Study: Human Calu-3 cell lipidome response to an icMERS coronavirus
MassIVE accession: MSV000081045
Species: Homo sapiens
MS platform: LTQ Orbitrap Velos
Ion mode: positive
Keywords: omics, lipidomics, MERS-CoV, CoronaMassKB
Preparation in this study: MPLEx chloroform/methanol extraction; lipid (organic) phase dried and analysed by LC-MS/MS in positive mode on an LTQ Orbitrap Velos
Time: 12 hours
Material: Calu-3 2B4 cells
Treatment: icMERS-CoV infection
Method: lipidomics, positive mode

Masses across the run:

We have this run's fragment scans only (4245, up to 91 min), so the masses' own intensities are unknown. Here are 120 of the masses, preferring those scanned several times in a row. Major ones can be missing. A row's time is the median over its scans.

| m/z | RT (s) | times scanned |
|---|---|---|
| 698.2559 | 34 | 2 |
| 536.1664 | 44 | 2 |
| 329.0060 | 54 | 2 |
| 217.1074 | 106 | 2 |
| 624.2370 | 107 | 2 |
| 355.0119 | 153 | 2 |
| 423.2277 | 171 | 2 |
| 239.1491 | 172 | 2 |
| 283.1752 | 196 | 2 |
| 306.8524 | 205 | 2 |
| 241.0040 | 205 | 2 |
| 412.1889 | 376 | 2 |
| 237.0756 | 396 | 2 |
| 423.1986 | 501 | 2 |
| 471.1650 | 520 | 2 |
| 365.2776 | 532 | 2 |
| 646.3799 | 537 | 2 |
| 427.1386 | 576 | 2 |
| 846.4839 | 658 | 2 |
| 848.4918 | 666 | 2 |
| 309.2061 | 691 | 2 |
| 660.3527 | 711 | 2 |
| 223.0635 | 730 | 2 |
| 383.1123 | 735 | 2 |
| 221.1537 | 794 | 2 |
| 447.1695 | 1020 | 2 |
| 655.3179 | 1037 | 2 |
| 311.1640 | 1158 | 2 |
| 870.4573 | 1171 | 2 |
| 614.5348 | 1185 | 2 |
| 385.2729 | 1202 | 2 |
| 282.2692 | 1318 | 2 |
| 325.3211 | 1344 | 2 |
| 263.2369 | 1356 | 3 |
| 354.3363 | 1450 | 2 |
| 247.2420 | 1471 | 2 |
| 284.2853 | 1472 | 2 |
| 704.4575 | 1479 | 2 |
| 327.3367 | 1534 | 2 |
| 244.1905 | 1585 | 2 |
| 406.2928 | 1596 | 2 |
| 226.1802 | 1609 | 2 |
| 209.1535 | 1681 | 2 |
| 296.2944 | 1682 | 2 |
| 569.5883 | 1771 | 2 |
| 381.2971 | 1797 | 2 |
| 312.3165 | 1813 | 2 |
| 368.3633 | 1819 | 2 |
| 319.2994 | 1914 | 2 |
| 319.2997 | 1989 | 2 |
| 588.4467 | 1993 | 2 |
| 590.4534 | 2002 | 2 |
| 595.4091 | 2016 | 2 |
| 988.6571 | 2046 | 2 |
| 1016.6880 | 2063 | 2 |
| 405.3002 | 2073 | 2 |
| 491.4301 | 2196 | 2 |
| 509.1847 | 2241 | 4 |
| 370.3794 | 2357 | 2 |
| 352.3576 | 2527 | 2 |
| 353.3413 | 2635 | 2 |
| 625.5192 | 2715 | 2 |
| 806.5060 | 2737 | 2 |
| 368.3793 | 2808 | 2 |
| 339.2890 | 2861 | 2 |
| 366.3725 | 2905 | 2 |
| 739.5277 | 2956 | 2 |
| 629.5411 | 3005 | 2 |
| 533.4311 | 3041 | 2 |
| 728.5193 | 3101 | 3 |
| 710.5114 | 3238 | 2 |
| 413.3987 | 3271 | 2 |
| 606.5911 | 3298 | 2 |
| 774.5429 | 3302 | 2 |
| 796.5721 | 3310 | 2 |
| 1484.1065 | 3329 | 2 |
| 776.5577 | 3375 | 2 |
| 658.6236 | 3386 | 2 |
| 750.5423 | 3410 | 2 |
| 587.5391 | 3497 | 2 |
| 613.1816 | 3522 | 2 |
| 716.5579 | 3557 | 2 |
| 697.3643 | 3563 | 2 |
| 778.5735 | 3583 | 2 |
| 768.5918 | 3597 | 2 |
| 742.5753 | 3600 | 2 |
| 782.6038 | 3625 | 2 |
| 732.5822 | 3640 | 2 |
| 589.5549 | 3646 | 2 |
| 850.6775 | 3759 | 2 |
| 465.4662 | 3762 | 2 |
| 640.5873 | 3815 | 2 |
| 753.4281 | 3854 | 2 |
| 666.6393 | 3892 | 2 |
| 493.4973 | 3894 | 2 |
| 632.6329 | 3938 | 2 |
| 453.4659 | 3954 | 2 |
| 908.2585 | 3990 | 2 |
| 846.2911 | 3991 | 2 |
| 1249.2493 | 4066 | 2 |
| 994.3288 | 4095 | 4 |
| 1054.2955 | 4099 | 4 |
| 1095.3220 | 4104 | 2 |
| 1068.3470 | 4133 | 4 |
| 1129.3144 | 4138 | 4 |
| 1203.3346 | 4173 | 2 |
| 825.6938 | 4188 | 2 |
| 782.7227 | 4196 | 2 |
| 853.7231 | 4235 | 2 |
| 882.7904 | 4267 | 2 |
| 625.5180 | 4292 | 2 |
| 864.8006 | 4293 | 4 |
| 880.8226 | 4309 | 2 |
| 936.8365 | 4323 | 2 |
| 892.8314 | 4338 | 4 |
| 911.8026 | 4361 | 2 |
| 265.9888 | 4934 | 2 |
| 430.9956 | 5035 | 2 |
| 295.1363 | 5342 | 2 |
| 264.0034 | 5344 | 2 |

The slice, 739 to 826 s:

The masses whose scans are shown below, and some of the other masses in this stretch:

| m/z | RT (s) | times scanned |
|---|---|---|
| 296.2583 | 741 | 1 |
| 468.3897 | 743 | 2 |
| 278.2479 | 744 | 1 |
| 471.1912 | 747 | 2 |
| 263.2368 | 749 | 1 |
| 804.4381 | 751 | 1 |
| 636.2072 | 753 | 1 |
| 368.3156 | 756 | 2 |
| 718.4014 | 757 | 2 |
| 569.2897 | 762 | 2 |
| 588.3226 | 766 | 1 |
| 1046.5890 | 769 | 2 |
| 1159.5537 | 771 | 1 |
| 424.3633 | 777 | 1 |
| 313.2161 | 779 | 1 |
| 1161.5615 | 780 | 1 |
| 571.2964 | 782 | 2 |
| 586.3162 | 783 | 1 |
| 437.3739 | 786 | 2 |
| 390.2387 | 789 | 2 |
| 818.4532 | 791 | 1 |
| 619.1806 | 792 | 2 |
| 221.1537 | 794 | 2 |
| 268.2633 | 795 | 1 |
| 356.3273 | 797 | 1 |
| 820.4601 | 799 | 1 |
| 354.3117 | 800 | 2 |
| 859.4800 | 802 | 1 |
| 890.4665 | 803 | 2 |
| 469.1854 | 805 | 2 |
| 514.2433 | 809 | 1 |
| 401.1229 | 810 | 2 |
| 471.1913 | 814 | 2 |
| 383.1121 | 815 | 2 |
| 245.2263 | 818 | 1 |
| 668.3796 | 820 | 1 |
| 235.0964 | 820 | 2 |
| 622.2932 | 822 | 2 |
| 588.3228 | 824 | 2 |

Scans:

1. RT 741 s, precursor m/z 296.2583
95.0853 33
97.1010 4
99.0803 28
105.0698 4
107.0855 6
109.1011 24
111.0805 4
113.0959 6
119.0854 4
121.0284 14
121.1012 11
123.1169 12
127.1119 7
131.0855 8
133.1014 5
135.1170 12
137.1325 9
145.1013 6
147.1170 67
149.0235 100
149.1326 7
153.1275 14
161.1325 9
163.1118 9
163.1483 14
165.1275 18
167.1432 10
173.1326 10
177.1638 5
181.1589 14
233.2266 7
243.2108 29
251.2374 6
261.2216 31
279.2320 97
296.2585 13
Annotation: Ion formula C18H34NO2+; adduct and structure open.
Peak formulas, by exact mass:
- 95.0853: C7H11+
- 99.0803: C6H11O+ loss of C12H23NO
- 105.0698: C8H9+
- 107.0855: C8H11+ loss of C10H23NO2
- 109.1011: C8H13+ loss of C10H21NO2
- 113.0959: C7H13O+ loss of C11H21NO
- 119.0854: C9H11+
- 121.1012: C9H13+ loss of C9H21NO2
- 123.1169: C9H15+ loss of C9H19NO2
- 127.1119: C8H15O+ loss of C10H19NO
- 131.0855: C10H11+
- 133.1014: C10H13+
- 135.1170: C10H15+ loss of C8H19NO2
- 137.1325: C10H17+ loss of C8H17NO2
- 145.1013: C11H13+
- 147.1170: C11H15+
- 149.1326: C11H17+ loss of C7H17NO2
- 153.1275: C10H17O+ loss of C8H17NO
- 161.1325: C12H17+
- 163.1483: C12H19+ loss of C6H15NO2
- 165.1275: C11H17O+ loss of C7H17NO
- 167.1432: C11H19O+ loss of C7H15NO
- 177.1638: C13H21+ loss of C5H13NO2
- 181.1589: C12H21O+ loss of C6H13NO
- 233.2266: C17H29+ loss of CH5NO2
- 243.2108: C18H27+ loss of 2 H2O + NH3
- 251.2374: C17H31O+ loss of CH3NO
- 261.2216: C18H29O+ loss of H2O + NH3
- 279.2320: C18H31O2+ loss of NH3
- 296.2585: precursor

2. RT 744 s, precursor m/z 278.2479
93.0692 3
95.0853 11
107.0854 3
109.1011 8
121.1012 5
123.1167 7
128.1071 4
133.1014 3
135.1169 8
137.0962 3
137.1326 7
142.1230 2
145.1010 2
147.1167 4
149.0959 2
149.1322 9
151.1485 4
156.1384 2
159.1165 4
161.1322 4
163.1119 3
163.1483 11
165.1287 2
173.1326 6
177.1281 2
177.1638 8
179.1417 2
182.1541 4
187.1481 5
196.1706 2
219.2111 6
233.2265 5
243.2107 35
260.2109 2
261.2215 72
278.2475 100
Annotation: Ion formula C18H32NO+; adduct and structure open.
Peak formulas, by exact mass:
- 95.0853: C7H11+ loss of C11H21NO
- 107.0854: C8H11+ loss of C10H21NO
- 109.1011: C8H13+ loss of C10H19NO
- 121.1012: C9H13+ loss of C9H19NO
- 123.1167: C9H15+ loss of C9H17NO
- 128.1071: C7H14NO+ loss of C11H18
- 133.1014: C10H13+ loss of C8H19NO
- 135.1169: C10H15+ loss of C8H17NO
- 137.1326: C10H17+ loss of C8H15NO
- 147.1167: C11H15+ loss of C7H17NO
- 149.1322: C11H17+ loss of C7H15NO
- 151.1485: C11H19+ loss of C7H13NO
- 161.1322: C12H17+ loss of C6H15NO
- 163.1119: C11H15O+ loss of C7H17N
- 163.1483: C12H19+ loss of C6H13NO
- 177.1638: C13H21+ loss of C5H11NO
- 182.1541: C11H20NO+ loss of C7H12
- 219.2111: C16H27+ loss of C2H5NO
- 233.2265: C17H29+ loss of CH3NO
- 243.2107: C18H27+ loss of H2O + NH3
- 261.2215: C18H29O+ loss of NH3
- 278.2475: precursor

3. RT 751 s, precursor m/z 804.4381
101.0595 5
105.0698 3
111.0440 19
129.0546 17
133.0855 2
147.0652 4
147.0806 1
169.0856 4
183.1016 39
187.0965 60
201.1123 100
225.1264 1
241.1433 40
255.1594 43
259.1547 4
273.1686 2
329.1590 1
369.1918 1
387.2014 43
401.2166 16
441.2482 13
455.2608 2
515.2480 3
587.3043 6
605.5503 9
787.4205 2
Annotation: Ion C39H66NO16+, likely [M+NH4]+ of C39H62O16; structure open.
Peak formulas, by exact mass:
- 101.0595: C5H9O2+
- 111.0440: C6H7O2+
- 129.0546: C6H9O3+
- 169.0856: C9H13O3+
- 183.1016: C10H15O3+
- 187.0965: C9H15O4+
- 201.1123: C10H17O4+
- 241.1433: C13H21O4+
- 255.1594: C14H23O4+
- 387.2014: C19H31O8+
- 401.2166: C20H33O8+
- 441.2482: C23H37O8+
- 587.3043: C29H47O12+

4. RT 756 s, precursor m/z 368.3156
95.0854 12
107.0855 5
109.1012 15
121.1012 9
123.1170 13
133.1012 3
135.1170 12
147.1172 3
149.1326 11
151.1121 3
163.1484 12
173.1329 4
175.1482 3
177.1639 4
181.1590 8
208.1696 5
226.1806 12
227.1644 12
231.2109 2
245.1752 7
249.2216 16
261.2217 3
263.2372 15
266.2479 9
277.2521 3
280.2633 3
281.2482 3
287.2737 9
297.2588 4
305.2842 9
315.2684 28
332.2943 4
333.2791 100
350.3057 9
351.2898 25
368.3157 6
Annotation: Ion C22H42NO3+, likely [M+NH4]+ of C22H38O3; structure open.
Peak formulas, by exact mass:
- 95.0854: C7H11+
- 107.0855: C8H11+
- 109.1012: C8H13+
- 121.1012: C9H13+
- 123.1170: C9H15+
- 135.1170: C10H15+
- 149.1326: C11H17+
- 163.1484: C12H19+
- 173.1329: C13H17+
- 177.1639: C13H21+ loss of C9H21NO3
- 181.1590: C12H21O+ loss of C10H21NO2
- 208.1696: C13H22NO+ loss of C9H20O2
- 226.1806: C13H24NO2+ loss of C9H18O
- 227.1644: C13H23O3+ loss of C9H19N
- 249.2216: C17H29O+ loss of C5H13NO2
- 263.2372: C18H31O+ loss of C4H11NO2
- 266.2479: C17H32NO+ loss of C5H10O2
- 287.2737: C21H35+
- 297.2588: C22H33+
- 305.2842: C21H37O+ loss of CH5NO2
- 315.2684: C22H35O+ loss of 2 H2O + NH3
- 332.2943: C22H38NO+ loss of 2 H2O
- 333.2791: C22H37O2+ loss of H2O + NH3
- 350.3057: C22H40NO2+ loss of H2O
- 351.2898: C22H39O3+ loss of NH3
- 368.3157: precursor

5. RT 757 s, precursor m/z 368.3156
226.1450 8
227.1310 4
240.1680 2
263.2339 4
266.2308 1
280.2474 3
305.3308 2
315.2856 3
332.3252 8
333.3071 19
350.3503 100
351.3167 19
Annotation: Ion formula C22H42NO3+; adduct and structure open. This scan alone may not settle the call. Some main peaks are unassigned, so the spectrum may be mixed.

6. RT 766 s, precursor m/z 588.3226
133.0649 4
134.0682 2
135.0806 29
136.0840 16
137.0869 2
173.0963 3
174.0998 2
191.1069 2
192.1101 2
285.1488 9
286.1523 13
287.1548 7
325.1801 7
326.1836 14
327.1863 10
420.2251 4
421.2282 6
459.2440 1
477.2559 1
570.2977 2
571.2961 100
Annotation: Precursor loses NH3 to 571.2961. By mass alone: 135.0806 C9H11O+. No confident formula. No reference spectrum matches.

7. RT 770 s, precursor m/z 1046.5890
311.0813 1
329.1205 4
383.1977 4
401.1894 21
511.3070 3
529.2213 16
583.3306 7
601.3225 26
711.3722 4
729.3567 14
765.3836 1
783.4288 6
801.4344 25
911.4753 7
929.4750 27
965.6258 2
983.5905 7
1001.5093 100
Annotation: Best ion formula, uncertain: C52H88NO20+. This scan alone may not settle the call.

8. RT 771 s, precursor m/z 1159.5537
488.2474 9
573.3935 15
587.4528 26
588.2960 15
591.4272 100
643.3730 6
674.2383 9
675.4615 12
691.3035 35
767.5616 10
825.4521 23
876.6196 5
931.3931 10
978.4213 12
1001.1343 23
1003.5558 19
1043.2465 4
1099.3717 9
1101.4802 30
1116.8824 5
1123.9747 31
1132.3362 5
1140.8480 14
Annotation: Best ion formula, uncertain: C72H80NaO12+. This ion alone may not settle the call. Some main peaks are unassigned, so the spectrum may be mixed.

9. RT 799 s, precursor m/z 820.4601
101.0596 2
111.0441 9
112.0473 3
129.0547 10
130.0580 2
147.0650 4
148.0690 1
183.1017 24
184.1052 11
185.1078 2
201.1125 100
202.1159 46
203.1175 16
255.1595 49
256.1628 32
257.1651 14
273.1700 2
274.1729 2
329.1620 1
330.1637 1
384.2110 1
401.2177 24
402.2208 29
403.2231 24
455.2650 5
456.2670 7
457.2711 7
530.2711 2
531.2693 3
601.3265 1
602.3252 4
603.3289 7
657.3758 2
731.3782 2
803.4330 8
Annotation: By mass alone: 129.0547 C6H9O3+, 111.0441 C6H7O2+. No confident formula. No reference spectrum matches.

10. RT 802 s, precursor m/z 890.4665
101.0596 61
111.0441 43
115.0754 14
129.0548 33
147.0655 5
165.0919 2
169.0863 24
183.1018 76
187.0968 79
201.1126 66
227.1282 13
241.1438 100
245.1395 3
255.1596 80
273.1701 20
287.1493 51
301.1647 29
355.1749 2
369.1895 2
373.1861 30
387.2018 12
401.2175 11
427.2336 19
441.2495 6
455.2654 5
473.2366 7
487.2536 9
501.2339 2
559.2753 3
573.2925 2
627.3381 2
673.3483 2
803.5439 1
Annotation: By mass alone: 169.0863 C9H13O3+, 147.0655 C6H11O4+, 129.0548 C6H9O3+, 115.0754 C6H11O2+, 111.0441 C6H7O2+, 101.0596 C5H9O2+. No confident formula. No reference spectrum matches.

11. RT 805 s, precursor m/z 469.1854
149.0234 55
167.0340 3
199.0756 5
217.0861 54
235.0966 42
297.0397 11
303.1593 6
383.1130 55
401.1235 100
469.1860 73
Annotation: Best ion formula, uncertain: C26H29O8+.
Peak formulas, by exact mass:
- 149.0234: C8H5O3+
- 199.0756: C13H11O2+
- 217.0861: C13H13O3+
- 235.0966: C13H15O4+
- 297.0397: C16H9O6+ loss of C10H20O2
- 303.1593: C18H23O4+ loss of C8H6O4
- 383.1130: C21H19O7+ loss of C5H10O
- 401.1235: C21H21O8+ loss of C5H8
- 469.1860: precursor

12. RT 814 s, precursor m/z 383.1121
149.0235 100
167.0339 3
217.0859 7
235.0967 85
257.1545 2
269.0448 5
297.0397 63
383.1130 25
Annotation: Best ion formula, uncertain: C21H19O7+.
Peak formulas, by exact mass:
- 149.0235: C8H5O3+
- 217.0859: C13H13O3+ loss of C8H6O4
- 235.0967: C13H15O4+ loss of C8H4O3
- 269.0448: C15H9O5+ loss of C6H10O2
- 297.0397: C16H9O6+ loss of C5H10O
- 383.1130: precursor

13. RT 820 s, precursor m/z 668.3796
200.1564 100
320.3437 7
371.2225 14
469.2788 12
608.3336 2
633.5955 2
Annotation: Candidate ion formulas, none certain: C38H54NO9+, score 0.41. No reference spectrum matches.

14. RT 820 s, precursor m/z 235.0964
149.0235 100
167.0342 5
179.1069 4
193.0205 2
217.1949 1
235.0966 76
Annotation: Ion formula C13H15O4+; adduct and structure open.
Peak formulas, by exact mass:
- 149.0235: C8H5O3+ loss of C5H10O
- 167.0342: C8H7O4+ loss of C5H8
- 179.1069: C11H15O2+ loss of C2O2
- 235.0966: precursor
Ranked candidates for C13H14O4 [M+H]+:
- O=C1OCCCCCOC(=O)c2ccccc21 18%
- 4,4-dimethyl-3,5-dihydro-2,6-benzodioxonine-1,7-dione, CC1(C)COC(=O)c2ccccc2C(=O)OC1 5%
- CC1(C)COC(=O)c2cccc(c2)C(=O)OC1 4%
- not listed 73%

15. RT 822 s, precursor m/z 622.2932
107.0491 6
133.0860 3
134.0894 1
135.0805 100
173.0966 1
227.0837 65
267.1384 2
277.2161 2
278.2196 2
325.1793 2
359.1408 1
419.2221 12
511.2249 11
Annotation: Ion C36H45ClNO6+, likely [M+NH4]+ of C36H41ClO6; structure open. Likely class: Benzene and substituted derivatives.
Peak formulas, by exact mass:
- 107.0491: C7H7O+
- 135.0805: C9H11O+
- 227.0837: C12H16ClO2+
- 419.2221: C27H31O4+
- 511.2249: C30H36ClO5+ loss of C6H9NO
Ranked candidates for C36H41ClO6 [M+NH4]+:
- CC(C)(c1ccc(O)cc1)c1ccc(OCC(O)COc2ccc(C(C)(C)c3ccc(OCC(O)CCl)cc3)cc2)cc1 (in silico) 23%
- not listed 77%

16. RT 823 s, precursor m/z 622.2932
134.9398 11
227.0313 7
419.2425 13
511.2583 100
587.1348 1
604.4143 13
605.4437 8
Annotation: Ion formula C36H45ClNO6+; adduct and structure open. This scan alone may not settle the call.

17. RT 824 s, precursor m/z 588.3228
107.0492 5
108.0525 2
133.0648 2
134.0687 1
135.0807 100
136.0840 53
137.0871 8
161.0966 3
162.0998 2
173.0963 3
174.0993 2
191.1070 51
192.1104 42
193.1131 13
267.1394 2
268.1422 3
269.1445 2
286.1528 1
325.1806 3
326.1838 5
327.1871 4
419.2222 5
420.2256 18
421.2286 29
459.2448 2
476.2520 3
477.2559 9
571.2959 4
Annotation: By mass alone: 135.0807 C9H11O+, 107.0492 C7H7O+. No confident formula. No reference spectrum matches.

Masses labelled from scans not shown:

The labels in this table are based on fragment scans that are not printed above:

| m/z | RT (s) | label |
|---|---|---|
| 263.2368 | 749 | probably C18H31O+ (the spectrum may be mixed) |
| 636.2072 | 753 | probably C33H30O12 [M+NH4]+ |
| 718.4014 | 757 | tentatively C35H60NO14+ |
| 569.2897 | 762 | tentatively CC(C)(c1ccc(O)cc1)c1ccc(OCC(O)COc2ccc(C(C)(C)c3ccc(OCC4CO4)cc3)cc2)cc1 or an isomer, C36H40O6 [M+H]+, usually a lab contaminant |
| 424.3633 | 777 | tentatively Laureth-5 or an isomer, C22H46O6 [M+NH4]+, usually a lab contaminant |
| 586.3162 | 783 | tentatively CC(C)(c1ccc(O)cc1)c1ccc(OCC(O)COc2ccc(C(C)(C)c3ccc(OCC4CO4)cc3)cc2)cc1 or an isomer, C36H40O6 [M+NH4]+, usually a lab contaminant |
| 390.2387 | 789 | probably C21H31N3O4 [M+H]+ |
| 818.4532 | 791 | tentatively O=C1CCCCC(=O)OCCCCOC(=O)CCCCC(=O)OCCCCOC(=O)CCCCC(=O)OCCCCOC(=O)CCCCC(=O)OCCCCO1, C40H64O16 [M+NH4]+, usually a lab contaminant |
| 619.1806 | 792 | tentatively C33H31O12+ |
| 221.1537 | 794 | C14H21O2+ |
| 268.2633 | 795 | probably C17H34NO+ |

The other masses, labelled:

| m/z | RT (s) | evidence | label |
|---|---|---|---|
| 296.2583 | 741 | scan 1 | C18H34NO2+ |
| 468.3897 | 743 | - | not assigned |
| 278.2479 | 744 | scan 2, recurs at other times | C18H32NO+ (perhaps background, or a peak's tail) |
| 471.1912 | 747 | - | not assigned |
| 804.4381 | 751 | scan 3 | probably C39H62O16 [M+NH4]+ |
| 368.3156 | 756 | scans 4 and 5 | probably C22H38O3 [M+NH4]+ |
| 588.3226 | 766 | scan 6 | not assigned |
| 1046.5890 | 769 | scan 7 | tentatively C52H88NO20+ |
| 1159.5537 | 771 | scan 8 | tentatively C72H80NaO12+ (the spectrum may be mixed) |
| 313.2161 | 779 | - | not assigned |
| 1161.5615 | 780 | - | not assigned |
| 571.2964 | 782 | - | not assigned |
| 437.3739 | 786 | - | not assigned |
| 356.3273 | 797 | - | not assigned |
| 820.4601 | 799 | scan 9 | not assigned |
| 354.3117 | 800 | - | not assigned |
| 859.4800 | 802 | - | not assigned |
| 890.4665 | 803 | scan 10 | not assigned |
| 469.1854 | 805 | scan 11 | tentatively C26H29O8+ |
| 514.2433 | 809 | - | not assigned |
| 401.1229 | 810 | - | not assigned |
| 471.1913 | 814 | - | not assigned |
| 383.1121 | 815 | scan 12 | tentatively C21H19O7+ |
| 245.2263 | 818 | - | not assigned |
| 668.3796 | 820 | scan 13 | not assigned |
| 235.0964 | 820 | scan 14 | C13H15O4+ |
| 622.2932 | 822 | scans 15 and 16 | probably C36H41ClO6 [M+NH4]+ |
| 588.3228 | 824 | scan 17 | not assigned |